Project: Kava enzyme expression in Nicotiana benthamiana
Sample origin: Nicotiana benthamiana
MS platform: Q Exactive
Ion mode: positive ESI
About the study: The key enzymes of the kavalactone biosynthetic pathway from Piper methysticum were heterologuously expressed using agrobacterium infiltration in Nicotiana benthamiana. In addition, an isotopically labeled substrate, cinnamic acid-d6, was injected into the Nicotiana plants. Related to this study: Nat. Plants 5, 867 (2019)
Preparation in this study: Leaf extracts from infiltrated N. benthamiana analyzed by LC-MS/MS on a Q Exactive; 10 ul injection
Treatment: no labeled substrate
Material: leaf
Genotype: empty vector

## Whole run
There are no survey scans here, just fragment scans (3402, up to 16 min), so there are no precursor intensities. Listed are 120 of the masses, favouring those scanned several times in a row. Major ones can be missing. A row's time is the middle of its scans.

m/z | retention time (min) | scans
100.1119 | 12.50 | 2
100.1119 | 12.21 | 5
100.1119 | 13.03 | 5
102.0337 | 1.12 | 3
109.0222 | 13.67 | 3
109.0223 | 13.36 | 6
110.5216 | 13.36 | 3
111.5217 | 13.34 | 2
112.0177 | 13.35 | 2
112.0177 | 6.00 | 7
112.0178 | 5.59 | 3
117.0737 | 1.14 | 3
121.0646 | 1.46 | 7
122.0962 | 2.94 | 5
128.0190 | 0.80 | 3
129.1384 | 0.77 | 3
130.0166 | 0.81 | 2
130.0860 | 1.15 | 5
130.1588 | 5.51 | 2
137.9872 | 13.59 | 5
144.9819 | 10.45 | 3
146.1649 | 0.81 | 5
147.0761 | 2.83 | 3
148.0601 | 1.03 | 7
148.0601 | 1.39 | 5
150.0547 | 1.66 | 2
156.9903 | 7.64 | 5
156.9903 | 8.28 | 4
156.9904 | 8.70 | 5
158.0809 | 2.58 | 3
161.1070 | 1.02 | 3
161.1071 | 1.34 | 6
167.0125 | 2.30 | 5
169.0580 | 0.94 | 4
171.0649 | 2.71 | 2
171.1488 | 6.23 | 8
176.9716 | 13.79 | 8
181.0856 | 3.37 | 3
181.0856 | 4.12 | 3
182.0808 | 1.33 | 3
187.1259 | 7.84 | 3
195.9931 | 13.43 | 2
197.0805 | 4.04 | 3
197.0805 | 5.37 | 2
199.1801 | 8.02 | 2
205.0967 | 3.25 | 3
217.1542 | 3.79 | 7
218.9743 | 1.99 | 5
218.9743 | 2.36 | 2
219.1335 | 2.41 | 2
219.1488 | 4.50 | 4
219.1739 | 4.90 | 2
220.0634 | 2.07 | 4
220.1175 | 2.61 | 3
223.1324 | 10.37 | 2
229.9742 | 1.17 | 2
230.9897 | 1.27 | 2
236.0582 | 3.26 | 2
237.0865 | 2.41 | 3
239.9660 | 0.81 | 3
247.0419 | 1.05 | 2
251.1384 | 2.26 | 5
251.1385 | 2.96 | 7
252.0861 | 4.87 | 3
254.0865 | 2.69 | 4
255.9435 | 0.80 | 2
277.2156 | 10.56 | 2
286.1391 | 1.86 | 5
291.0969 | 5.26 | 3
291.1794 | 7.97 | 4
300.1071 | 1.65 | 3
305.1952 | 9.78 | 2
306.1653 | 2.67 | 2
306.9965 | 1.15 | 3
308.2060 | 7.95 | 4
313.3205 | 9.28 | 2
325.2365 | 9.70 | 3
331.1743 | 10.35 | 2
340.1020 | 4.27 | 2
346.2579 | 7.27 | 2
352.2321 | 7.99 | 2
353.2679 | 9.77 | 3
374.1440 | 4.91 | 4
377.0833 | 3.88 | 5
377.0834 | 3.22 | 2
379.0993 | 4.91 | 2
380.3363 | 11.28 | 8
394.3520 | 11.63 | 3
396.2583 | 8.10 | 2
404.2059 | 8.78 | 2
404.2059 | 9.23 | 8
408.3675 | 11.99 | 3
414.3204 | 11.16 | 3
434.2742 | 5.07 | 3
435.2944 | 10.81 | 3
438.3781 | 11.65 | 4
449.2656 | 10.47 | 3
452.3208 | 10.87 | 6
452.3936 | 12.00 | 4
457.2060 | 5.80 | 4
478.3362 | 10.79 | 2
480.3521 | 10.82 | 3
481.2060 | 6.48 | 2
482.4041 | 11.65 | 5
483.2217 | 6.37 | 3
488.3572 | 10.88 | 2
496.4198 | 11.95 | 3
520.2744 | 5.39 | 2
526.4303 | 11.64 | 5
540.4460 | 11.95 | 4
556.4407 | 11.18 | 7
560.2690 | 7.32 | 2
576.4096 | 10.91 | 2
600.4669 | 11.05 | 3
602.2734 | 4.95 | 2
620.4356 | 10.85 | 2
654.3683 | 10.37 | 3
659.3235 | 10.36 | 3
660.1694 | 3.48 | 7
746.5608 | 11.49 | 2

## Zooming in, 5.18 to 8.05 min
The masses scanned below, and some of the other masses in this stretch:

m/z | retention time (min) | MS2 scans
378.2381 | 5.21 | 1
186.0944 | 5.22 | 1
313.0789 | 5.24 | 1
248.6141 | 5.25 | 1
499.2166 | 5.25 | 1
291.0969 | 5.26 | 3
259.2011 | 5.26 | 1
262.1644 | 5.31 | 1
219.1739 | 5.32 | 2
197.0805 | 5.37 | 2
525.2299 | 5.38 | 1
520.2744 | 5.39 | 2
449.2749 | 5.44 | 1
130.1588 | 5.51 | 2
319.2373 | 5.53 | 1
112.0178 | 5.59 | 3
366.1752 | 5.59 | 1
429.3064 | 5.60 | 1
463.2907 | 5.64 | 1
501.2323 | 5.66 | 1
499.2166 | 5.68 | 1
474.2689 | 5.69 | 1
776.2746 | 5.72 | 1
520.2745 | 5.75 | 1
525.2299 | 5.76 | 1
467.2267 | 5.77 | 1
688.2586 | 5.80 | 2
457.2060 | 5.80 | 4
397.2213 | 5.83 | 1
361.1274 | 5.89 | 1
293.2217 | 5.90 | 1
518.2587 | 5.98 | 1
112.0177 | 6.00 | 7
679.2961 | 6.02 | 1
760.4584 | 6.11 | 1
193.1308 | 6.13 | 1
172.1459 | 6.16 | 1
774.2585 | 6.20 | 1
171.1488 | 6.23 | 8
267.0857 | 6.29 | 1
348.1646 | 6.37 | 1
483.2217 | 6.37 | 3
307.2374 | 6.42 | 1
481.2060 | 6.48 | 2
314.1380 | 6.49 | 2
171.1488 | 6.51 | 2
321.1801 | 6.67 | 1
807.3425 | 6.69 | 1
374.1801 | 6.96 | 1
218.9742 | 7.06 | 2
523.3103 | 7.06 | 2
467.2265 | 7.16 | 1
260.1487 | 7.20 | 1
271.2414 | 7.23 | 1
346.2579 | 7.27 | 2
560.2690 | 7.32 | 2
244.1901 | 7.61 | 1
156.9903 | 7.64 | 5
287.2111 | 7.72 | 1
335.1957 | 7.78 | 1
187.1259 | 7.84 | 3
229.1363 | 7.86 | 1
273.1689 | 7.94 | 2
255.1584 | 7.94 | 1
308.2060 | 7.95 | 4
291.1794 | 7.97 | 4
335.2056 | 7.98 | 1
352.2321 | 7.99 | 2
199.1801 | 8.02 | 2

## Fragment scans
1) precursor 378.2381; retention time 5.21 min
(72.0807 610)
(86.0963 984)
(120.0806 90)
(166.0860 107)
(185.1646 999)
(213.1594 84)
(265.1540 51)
C20H32N3O4+; most likely C20H31N3O4 as [M+H]+. No structure assigned. Class: Polypeptides.
Peaks:
  265.1540: C14H21N2O3+
  213.1594: C11H21N2O2+
  185.1646: C10H21N2O+
  166.0860: C9H12NO2+
  120.0806: C8H10N+
  86.0963: C5H12N+
  72.0807: C4H10N+
Candidates for C20H31N3O4 [M+H]+, with the chance of each:
  44% Ile-Val-Phe, CCC(C)C(N)C(=O)NC(C(=O)NC(Cc1ccccc1)C(=O)O)C(C)C
  4% Leu-Val-Phe, CC(C)CC(N)C(=O)NC(C(=O)NC(Cc1ccccc1)C(=O)O)C(C)C
  3% Val-Ile-Phe, CCC(C)C(NC(=O)C(N)C(C)C)C(=O)NC(Cc1ccccc1)C(=O)O
  49% none of these

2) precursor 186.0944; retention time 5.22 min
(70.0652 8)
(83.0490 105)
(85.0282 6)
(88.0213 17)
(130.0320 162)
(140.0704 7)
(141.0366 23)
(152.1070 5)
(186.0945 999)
Ion formula C9H16NOS+; adduct and structure open.
Peaks:
  186.0945: C9H16NOS+ (precursor)
  141.0366: C7H9OS+ (C2H7N lost)
  130.0320: C5H8NOS+ (C4H8 lost)
  88.0213: C3H6NS+ (C6H10O lost)
  83.0490: C5H7O+
  70.0652: C4H8N+

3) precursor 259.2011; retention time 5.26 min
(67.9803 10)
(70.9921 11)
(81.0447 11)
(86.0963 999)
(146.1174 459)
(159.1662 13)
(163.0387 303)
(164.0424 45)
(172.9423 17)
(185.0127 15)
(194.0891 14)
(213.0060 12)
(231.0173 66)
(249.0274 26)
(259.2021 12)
C13H27N2O3+; most likely C13H26N2O3 as [M+H]+. No structure assigned. Class: Carboxylic acids and derivatives.
Peaks:
  259.2021: C13H27N2O3+ (precursor)
  146.1174: C7H16NO2+
  86.0963: C5H12N+
Candidates for C13H26N2O3 [M+H]+, with the chance of each:
  18% Leu-leu-ome, COC(=O)C(CC(C)C)NC(=O)C(N)CC(C)C
  82% none of these

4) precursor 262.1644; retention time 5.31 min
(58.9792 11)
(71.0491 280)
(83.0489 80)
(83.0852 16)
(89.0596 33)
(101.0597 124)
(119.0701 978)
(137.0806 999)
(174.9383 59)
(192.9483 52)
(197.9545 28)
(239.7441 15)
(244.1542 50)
Best ion formula, uncertain: C12H24NO5+.
Peaks:
  244.1542: C12H22NO4+ (H2O lost)
  137.0806: C5H13O4+
  119.0701: C5H11O3+
  101.0597: C5H9O2+
  83.0489: C5H7O+
  71.0491: C4H7O+

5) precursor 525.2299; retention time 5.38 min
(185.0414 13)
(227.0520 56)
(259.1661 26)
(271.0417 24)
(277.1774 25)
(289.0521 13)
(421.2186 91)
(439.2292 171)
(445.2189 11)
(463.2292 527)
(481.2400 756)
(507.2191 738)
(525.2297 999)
C24H38NaO11+; most likely C24H38O11 as [M+Na]+. No structure assigned.
Peaks:
  525.2297: C24H38NaO11+ (precursor)
  507.2191: C24H36NaO10+ (H2O lost)
  481.2400: C23H38NaO9+ (CO2 lost)
  463.2292: C23H36NaO8+ (CH2O3 lost)
  439.2292: C21H36NaO8+ (C3H2O3 lost)
  421.2186: C21H34NaO7+
  227.0520: C8H12NaO6+

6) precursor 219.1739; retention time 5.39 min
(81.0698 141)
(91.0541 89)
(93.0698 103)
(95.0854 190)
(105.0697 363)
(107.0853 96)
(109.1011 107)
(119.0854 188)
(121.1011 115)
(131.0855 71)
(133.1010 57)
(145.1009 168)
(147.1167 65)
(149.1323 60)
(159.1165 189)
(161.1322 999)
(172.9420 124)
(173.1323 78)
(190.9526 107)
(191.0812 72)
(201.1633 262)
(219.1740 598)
Ion formula C15H23O+; adduct and structure open.
Peaks:
  219.1740: C15H23O+ (precursor)
  201.1633: C15H21+ (H2O lost)
  173.1323: C13H17+ (C2H6O lost)
  161.1322: C12H17+ (C3H6O lost)
  159.1165: C12H15+ (C3H8O lost)
  149.1323: C11H17+ (C4H6O lost)
  147.1167: C11H15+ (C4H8O lost)
  145.1009: C11H13+ (C4H10O lost)
  133.1010: C10H13+ (C5H10O lost)
  131.0855: C10H11+ (C5H12O lost)
  121.1011: C9H13+ (C6H10O lost)
  119.0854: C9H11+
  109.1011: C8H13+
  107.0853: C8H11+
  105.0697: C8H9+
  95.0854: C7H11+
  93.0698: C7H9+
  91.0541: C7H7+
  81.0698: C6H9+

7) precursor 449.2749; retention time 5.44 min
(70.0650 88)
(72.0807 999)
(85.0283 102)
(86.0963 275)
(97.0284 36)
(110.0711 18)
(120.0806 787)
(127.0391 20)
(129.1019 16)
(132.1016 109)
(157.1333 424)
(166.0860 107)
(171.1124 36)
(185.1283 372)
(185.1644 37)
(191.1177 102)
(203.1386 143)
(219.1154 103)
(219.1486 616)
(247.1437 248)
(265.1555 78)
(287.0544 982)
C23H37N4O5+; most likely C23H36N4O5 as [M+H]+. No structure assigned. Class: Polypeptides.
Peaks:
  247.1437: C14H19N2O2+
  219.1486: C13H19N2O+
  203.1386: C9H19N2O3+
  191.1177: C11H15N2O+
  185.1283: C9H17N2O2+
  166.0860: C9H12NO2+
  157.1333: C8H17N2O+
  132.1016: C6H14NO2+
  120.0806: C8H10N+
  86.0963: C5H12N+
  85.0283: C4H5O2+
  72.0807: C4H10N+
  70.0650: C4H8N+

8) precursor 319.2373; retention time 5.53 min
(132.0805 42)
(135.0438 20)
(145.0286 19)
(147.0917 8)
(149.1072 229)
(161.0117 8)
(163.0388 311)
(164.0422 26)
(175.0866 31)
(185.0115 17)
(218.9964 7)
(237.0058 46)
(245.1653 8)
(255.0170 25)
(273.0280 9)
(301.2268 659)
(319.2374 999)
C19H31N2O2+; most likely C19H30N2O2 as [M+H]+. No structure assigned. Class: Pyridines and derivatives.
Peaks:
  319.2374: C19H31N2O2+ (precursor)
  301.2268: C19H29N2O+ (H2O lost)
  175.0866: C10H11N2O+
  149.1072: C9H13N2+
  132.0805: C9H10N+

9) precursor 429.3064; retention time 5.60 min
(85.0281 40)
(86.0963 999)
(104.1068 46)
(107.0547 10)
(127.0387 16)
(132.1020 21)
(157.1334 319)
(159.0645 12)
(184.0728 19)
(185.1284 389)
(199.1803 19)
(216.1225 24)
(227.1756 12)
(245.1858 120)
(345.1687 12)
C21H41N4O5+; most likely C21H40N4O5 as [M+H]+. No structure assigned. Class: Polypeptides.
Peaks:
  245.1858: C12H25N2O3+
  185.1284: C9H17N2O2+
  157.1334: C8H17N2O+
  104.1068: C5H14NO+
  86.0963: C5H12N+

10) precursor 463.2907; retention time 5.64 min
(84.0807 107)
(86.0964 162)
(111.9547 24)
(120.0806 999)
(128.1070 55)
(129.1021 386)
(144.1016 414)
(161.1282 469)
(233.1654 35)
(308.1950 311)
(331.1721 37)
C24H39N4O5+; most likely C24H38N4O5 as [M+H]+. No structure assigned. Class: Polypeptides.
Peaks:
  161.1282: C7H17N2O2+
  144.1016: C7H14NO2+
  129.1021: C6H13N2O+
  128.1070: C7H14NO+
  120.0806: C8H10N+
  86.0964: C5H12N+
  84.0807: C5H10N+
Candidates for C24H38N4O5 [M+H]+, with the chance of each:
  14% COC(=O)C(CCCCN)NC(=O)C(Cc1ccccc1)NC(=O)C(CC(C)C)NC(C)=O (in silico)
  5% CCC(C)C(NC(C)=O)C(=O)NC(Cc1ccccc1)C(=O)NC(CCCCN)C(=O)OC (in silico)
  81% none of these

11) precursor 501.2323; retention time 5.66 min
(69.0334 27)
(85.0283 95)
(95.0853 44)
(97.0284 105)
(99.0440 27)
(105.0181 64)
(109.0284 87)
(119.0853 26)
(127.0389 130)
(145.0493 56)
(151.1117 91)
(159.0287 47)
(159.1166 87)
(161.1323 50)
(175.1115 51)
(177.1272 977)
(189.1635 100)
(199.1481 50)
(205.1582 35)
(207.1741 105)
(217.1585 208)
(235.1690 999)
Ion formula C24H37O11+; adduct and structure open.
Peaks:
  235.1690: C15H23O2+
  217.1585: C15H21O+
  207.1741: C14H23O+
  199.1481: C15H19+
  189.1635: C14H21+
  177.1272: C12H17O+
  175.1115: C12H15O+
  161.1323: C12H17+
  159.1166: C12H15+
  159.0287: C6H7O5+
  151.1117: C10H15O+
  145.0493: C6H9O4+
  127.0389: C6H7O3+
  109.0284: C6H5O2+
  105.0181: C3H5O4+
  97.0284: C5H5O2+
  95.0853: C7H11+
  85.0283: C4H5O2+

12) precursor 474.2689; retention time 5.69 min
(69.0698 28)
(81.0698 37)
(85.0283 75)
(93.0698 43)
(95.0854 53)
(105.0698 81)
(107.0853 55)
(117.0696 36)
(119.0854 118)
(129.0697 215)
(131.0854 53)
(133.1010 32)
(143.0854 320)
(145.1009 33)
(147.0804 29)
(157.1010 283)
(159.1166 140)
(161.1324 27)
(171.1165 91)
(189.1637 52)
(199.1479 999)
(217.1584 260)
C23H40NO9+; most likely C23H36O9 as [M+NH4]+. No structure assigned. Class: Prenol lipids.
Peaks:
  217.1584: C15H21O+
  199.1479: C15H19+
  189.1637: C14H21+
  171.1165: C13H15+
  159.1166: C12H15+
  157.1010: C12H13+
  143.0854: C11H11+
  131.0854: C10H11+
  129.0697: C10H9+
  119.0854: C9H11+
  107.0853: C8H11+
  105.0698: C8H9+
  95.0854: C7H11+
  93.0698: C7H9+
  85.0283: C4H5O2+

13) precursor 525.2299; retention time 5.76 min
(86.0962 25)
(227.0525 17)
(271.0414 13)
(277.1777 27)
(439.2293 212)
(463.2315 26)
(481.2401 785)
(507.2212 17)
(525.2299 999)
C24H38NaO11+; most likely C24H38O11 as [M+Na]+. No structure assigned.
Peaks:
  525.2299: C24H38NaO11+ (precursor)
  481.2401: C23H38NaO9+ (CO2 lost)
  439.2293: C21H36NaO8+ (C3H2O3 lost)

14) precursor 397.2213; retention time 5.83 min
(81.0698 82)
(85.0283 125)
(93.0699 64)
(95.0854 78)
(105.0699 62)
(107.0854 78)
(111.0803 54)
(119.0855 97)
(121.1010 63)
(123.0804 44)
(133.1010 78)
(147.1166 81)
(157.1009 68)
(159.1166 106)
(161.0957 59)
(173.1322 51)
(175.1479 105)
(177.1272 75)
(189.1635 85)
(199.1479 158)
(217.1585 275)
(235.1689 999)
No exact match. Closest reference: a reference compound, CC1=C2CC(=O)C(C)C2CC(O)(C(C)(C)O)C(OC2OC(CO)C(O)C(O)C2O)C1 ([M+H]+ 431.2276), shifted by -34.0055 (-H2O2). Ion C21H33O7+, neutral C21H32O7. The link is tentative.
Peaks:
  235.1689: C15H23O2+
  217.1585: C15H21O+
  199.1479: C15H19+
  175.1479: C13H19+
  173.1322: C13H17+
  159.1166: C12H15+
  147.1166: C11H15+
  133.1010: C10H13+
  123.0804: C8H11O+
  121.1010: C9H13+
  119.0855: C9H11+
  107.0854: C8H11+
  105.0699: C8H9+
  95.0854: C7H11+
  93.0699: C7H9+
  85.0283: C4H5O2+
  81.0698: C6H9+

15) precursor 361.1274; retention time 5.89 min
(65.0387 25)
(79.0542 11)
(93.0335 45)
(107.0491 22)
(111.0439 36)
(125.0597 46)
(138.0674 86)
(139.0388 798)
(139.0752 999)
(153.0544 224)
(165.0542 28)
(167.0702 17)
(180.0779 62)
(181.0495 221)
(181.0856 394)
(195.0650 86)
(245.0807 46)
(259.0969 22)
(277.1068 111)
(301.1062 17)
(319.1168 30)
C19H21O7+; most likely C19H20O7 as [M+H]+. No structure assigned.
Peaks:
  277.1068: C15H17O5+ (C4H4O2 lost)
  245.0807: C14H13O4+
  195.0650: C10H11O4+
  181.0856: C10H13O3+
  181.0495: C9H9O4+
  153.0544: C8H9O3+
  139.0752: C8H11O2+
  139.0388: C7H7O3+
  125.0597: C7H9O2+
  93.0335: C6H5O+

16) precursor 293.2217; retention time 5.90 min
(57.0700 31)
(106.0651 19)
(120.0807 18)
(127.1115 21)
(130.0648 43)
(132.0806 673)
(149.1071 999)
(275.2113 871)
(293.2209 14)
C17H29N2O2+; most likely C17H28N2O2 as [M+H]+. No structure assigned. Class: Pyridines and derivatives.
Peaks:
  293.2209: C17H29N2O2+ (precursor)
  275.2113: C17H27N2O+ (H2O lost)
  149.1071: C9H13N2+
  132.0806: C9H10N+
  130.0648: C9H8N+
Candidates for C17H28N2O2 [M+H]+, with the chance of each:
  20% CCCCCCCC(=O)NCCCC(O)c1cccnc1 (in silico)
  80% none of these

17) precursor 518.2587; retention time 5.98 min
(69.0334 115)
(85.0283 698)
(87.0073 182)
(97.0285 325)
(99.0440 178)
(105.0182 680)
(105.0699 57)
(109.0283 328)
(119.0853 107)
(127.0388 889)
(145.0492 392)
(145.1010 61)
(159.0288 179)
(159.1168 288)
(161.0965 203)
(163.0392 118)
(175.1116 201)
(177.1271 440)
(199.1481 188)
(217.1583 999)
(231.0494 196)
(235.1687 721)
C24H40NO11+; most likely C24H36O11 as [M+NH4]+. No structure assigned. Class: Prenol lipids.
Peaks:
  235.1687: C15H23O2+
  231.0494: C9H11O7+
  217.1583: C15H21O+
  199.1481: C15H19+
  177.1271: C12H17O+
  175.1116: C12H15O+
  163.0392: C9H7O3+
  161.0965: C11H13O+
  159.1168: C12H15+
  159.0288: C6H7O5+
  145.1010: C11H13+
  145.0492: C6H9O4+
  127.0388: C6H7O3+
  119.0853: C9H11+
  109.0283: C6H5O2+
  105.0699: C8H9+
  105.0182: C3H5O4+
  99.0440: C5H7O2+
  97.0285: C5H5O2+
  87.0073: C3H3O3+
  85.0283: C4H5O2+
  69.0334: C4H5O+

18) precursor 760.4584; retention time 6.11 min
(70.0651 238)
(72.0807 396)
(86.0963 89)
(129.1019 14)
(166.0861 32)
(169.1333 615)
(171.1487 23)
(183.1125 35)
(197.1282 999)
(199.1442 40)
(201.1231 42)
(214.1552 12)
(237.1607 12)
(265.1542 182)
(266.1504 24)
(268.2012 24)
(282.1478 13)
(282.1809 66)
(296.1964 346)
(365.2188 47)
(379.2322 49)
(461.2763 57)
Low-mass fragments fit 169.1333 C9H17N2O+, 86.0963 C5H12N+, 72.0807 C4H10N+, 70.0651 C4H8N+. Commonly read as 70.0651 (proline immonium), though other structures fit.

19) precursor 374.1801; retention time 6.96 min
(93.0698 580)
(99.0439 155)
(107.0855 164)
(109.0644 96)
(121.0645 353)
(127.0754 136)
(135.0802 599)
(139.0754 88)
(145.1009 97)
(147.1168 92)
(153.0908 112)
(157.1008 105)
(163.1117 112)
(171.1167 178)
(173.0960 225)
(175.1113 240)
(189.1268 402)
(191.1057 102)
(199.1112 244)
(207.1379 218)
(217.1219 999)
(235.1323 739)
C17H28NO8+; most likely C17H24O8 as [M+NH4]+. No structure assigned.
Peaks:
  235.1323: C14H19O3+
  217.1219: C14H17O2+
  207.1379: C13H19O2+
  199.1112: C14H15O+
  191.1057: C12H15O2+
  189.1268: C13H17O+
  175.1113: C12H15O+
  173.0960: C12H13O+
  171.1167: C13H15+
  163.1117: C11H15O+
  157.1008: C12H13+
  153.0908: C9H13O2+
  147.1168: C11H15+
  145.1009: C11H13+
  139.0754: C8H11O2+
  135.0802: C9H11O+
  127.0754: C7H11O2+
  121.0645: C8H9O+
  109.0644: C7H9O+
  107.0855: C8H11+
  99.0439: C5H7O2+
  93.0698: C7H9+

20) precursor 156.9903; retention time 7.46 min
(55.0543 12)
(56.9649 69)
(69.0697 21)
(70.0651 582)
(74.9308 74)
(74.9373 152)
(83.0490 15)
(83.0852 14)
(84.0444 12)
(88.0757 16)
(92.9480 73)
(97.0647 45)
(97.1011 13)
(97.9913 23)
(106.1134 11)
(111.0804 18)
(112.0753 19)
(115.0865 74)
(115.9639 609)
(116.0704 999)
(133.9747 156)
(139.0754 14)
No confident match or formula.

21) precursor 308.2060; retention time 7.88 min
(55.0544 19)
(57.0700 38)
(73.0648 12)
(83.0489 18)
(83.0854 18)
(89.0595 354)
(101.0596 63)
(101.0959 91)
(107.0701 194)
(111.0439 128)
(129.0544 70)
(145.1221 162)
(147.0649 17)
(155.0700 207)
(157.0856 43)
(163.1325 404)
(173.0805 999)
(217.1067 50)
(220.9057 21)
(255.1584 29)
Ion formula C14H30NO6+; adduct and structure open.
Peaks:
  163.1325: C8H19O3+
  157.0856: C8H13O3+
  155.0700: C8H11O3+
  145.1221: C8H17O2+
  129.0544: C6H9O3+
  111.0439: C6H7O2+
  107.0701: C4H11O3+
  101.0959: C6H13O+
  101.0596: C5H9O2+
  89.0595: C4H9O2+

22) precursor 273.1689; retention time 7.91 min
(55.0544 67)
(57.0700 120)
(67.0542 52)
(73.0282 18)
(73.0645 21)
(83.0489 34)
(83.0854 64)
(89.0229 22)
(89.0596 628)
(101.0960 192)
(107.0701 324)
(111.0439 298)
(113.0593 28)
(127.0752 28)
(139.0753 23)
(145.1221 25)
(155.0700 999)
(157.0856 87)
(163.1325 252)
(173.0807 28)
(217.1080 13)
Best ion formula, uncertain: C14H25O5+.
Peaks:
  163.1325: C8H19O3+
  157.0856: C8H13O3+
  155.0700: C8H11O3+
  111.0439: C6H7O2+
  107.0701: C4H11O3+
  101.0960: C6H13O+
  89.0596: C4H9O2+
  83.0854: C6H11+
  67.0542: C5H7+
  57.0700: C4H9+
  55.0544: C4H7+
Candidates for C14H26O6 [M+H-H2O]+, with the chance of each:
  14% 6-[2-(2-butoxyethoxy)ethoxy]-6-oxohexanoic acid, CCCCOCCOCCOC(=O)CCCCC(=O)O
  86% none of these

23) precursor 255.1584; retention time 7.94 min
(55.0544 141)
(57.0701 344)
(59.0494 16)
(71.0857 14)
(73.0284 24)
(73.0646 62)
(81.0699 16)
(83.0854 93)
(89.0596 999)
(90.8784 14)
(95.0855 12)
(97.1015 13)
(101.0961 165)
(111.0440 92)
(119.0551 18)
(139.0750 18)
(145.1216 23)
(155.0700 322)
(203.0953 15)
Best ion formula, uncertain: C14H23O4+.
Peaks:
  155.0700: C8H11O3+
  111.0440: C6H7O2+
  101.0961: C6H13O+
  83.0854: C6H11+
  73.0646: C4H9O+
  57.0701: C4H9+
  55.0544: C4H7+

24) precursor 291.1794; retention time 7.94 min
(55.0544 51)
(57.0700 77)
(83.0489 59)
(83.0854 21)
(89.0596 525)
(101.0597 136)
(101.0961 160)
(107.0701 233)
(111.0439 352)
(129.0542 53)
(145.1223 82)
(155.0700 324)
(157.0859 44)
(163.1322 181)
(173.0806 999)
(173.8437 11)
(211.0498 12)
C14H27O6+; most likely C14H26O6 as [M+H]+. No structure assigned.
Peaks:
  173.0806: C8H13O4+
  163.1322: C8H19O3+
  157.0859: C8H13O3+
  155.0700: C8H11O3+
  145.1223: C8H17O2+
  129.0542: C6H9O3+
  111.0439: C6H7O2+
  107.0701: C4H11O3+
  101.0961: C6H13O+
  101.0597: C5H9O2+
  89.0596: C4H9O2+
  83.0489: C5H7O+
  57.0700: C4H9+
  55.0544: C4H7+
Candidates for C14H26O6 [M+H]+, with the chance of each:
  46% 6-[2-(2-butoxyethoxy)ethoxy]-6-oxohexanoic acid, CCCCOCCOCCOC(=O)CCCCC(=O)O
  54% none of these

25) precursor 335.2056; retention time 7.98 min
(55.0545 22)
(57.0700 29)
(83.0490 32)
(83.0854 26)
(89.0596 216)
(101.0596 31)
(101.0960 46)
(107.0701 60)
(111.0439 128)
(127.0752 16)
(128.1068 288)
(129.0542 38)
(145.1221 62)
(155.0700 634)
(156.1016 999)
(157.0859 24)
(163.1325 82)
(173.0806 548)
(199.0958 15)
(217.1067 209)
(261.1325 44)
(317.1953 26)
Ion formula C16H31O7+; adduct and structure open.
Peaks:
  261.1325: C12H21O6+ (C4H10O lost)
  217.1067: C10H17O5+
  173.0806: C8H13O4+
  163.1325: C8H19O3+
  155.0700: C8H11O3+
  145.1221: C8H17O2+
  111.0439: C6H7O2+
  107.0701: C4H11O3+
  101.0960: C6H13O+
  89.0596: C4H9O2+

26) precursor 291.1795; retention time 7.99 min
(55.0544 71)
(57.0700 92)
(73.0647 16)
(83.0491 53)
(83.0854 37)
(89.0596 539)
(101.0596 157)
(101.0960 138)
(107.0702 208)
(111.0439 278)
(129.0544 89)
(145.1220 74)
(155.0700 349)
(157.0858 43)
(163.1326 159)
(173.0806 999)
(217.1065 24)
C14H27O6+; most likely C14H26O6 as [M+H]+. No structure assigned.
Peaks:
  173.0806: C8H13O4+
  163.1326: C8H19O3+
  157.0858: C8H13O3+
  155.0700: C8H11O3+
  145.1220: C8H17O2+
  129.0544: C6H9O3+
  111.0439: C6H7O2+
  107.0702: C4H11O3+
  101.0960: C6H13O+
  101.0596: C5H9O2+
  89.0596: C4H9O2+
  83.0491: C5H7O+
  57.0700: C4H9+
  55.0544: C4H7+
Candidates for C14H26O6 [M+H]+, with the chance of each:
  46% 6-[2-(2-butoxyethoxy)ethoxy]-6-oxohexanoic acid, CCCCOCCOCCOC(=O)CCCCC(=O)O
  54% none of these

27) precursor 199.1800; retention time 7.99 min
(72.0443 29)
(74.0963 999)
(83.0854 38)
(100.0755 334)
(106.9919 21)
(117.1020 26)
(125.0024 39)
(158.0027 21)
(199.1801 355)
C11H23N2O+; most likely C11H22N2O as [M+H]+. No structure assigned. Class: Organic carbonic acids and derivatives.
Peaks:
  199.1801: C11H23N2O+ (precursor)
  100.0755: C5H10NO+ (C6H13N lost)
  74.0963: C4H12N+
Candidates for C11H22N2O [M+H]+, with the chance of each:
  20% 3-cyclohexyl-1,1-diethylurea, CCN(CC)C(=O)NC1CCCCC1
  80% none of these

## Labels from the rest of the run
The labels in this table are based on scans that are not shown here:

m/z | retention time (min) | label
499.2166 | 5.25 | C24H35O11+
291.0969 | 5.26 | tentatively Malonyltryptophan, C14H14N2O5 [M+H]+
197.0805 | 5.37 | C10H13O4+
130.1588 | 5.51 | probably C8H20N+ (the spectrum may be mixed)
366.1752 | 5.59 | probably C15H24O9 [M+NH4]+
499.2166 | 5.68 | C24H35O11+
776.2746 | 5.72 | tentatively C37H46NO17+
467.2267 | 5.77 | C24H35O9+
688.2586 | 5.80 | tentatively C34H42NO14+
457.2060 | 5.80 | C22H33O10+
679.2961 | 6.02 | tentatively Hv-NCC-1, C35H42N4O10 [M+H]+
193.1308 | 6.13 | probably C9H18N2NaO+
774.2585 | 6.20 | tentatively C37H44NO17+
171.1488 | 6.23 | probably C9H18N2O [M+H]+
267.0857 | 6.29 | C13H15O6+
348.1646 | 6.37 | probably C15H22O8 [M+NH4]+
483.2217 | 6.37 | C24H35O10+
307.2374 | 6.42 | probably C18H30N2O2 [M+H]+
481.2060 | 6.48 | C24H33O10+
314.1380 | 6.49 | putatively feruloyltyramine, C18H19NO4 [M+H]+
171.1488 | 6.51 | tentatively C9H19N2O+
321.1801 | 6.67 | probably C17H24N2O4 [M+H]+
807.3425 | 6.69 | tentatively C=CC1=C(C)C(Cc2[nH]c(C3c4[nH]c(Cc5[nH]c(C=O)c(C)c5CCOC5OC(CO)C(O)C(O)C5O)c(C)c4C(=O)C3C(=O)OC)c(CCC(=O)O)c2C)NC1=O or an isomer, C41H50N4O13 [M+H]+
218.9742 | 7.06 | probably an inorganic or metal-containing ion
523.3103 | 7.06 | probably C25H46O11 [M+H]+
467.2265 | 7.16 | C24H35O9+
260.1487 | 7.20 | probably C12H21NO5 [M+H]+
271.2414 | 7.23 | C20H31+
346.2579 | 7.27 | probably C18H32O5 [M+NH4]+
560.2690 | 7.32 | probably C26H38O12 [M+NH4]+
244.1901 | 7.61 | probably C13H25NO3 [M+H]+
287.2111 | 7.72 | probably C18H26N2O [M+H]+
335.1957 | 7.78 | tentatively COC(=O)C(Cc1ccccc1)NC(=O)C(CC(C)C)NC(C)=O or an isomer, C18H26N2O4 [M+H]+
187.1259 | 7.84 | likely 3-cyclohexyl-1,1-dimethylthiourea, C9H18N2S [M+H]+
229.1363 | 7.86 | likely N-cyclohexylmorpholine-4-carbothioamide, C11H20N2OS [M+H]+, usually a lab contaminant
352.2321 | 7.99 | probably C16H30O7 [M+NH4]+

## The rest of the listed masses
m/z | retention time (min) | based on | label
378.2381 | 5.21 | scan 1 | probably C20H31N3O4 [M+H]+
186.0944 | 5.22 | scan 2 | C9H16NOS+
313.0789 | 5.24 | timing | probably [M+Na]+ of the molecule that gives 291.0969 (tentatively Malonyltryptophan)
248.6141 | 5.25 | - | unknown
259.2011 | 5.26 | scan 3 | probably C13H26N2O3 [M+H]+
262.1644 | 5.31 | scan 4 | tentatively C12H24NO5+
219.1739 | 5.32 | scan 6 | C15H23O+
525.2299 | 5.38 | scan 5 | probably C24H38O11 [M+Na]+
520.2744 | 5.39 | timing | probably [M+NH4]+ of the molecule that gives 525.2299 (C24H38O11)
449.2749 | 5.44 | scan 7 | probably C23H36N4O5 [M+H]+
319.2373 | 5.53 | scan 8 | probably C19H30N2O2 [M+H]+
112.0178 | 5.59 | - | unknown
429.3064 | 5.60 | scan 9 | probably C21H40N4O5 [M+H]+
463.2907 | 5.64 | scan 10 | probably C24H38N4O5 [M+H]+
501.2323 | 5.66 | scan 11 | C24H37O11+
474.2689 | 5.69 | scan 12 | probably C23H36O9 [M+NH4]+
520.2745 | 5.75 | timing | probably [M+NH4]+ of the molecule that gives 525.2299 (C24H38O11)
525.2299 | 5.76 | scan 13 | probably C24H38O11 [M+Na]+
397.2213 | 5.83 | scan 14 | probably C21H32O7 [M+H]+
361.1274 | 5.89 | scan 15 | probably C19H20O7 [M+H]+
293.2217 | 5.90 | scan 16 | probably C17H28N2O2 [M+H]+
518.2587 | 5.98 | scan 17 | probably C24H36O11 [M+NH4]+
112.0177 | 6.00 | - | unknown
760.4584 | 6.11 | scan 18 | unknown
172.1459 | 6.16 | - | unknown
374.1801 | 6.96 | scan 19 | probably C17H24O8 [M+NH4]+
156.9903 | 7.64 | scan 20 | unknown
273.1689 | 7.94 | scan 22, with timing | probably [M+H-H2O]+ of the molecule that gives 291.1794 (C14H26O6)
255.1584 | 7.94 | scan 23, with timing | probably [M+H-2H2O]+ of the molecule that gives 291.1794 (C14H26O6)
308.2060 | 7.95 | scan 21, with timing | probably [M+NH4]+ of the molecule that gives 291.1794 (C14H26O6)
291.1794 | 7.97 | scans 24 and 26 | probably C14H26O6 [M+H]+
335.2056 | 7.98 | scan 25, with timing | probably [M+H]+ of the molecule that gives 352.2321 (C16H30O7)
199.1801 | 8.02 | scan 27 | probably C11H22N2O [M+H]+

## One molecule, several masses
- At 5.26 min, 2 masses probably come from one molecule, tentatively Malonyltryptophan (C14H14N2O5): 291.0969 [M+H]+ and 313.0789 [M+Na]+.
- At 5.38 min, 2 masses probably come from one molecule, C24H38O11: 525.2299 [M+Na]+ and 520.2744 [M+NH4]+.
- At 5.76 min, 2 masses probably come from one molecule, C24H38O11: 525.2299 [M+Na]+ and 520.2745 [M+NH4]+.
- At 7.97 min, 4 masses probably come from one molecule, C14H26O6: 291.1794 [M+H]+, 308.2060 [M+NH4]+, 273.1689 [M+H-H2O]+ and 255.1584 [M+H-2H2O]+.
- At 7.99 min, 2 masses probably come from one molecule, C16H30O7: 352.2321 [M+NH4]+ and 335.2056 [M+H]+.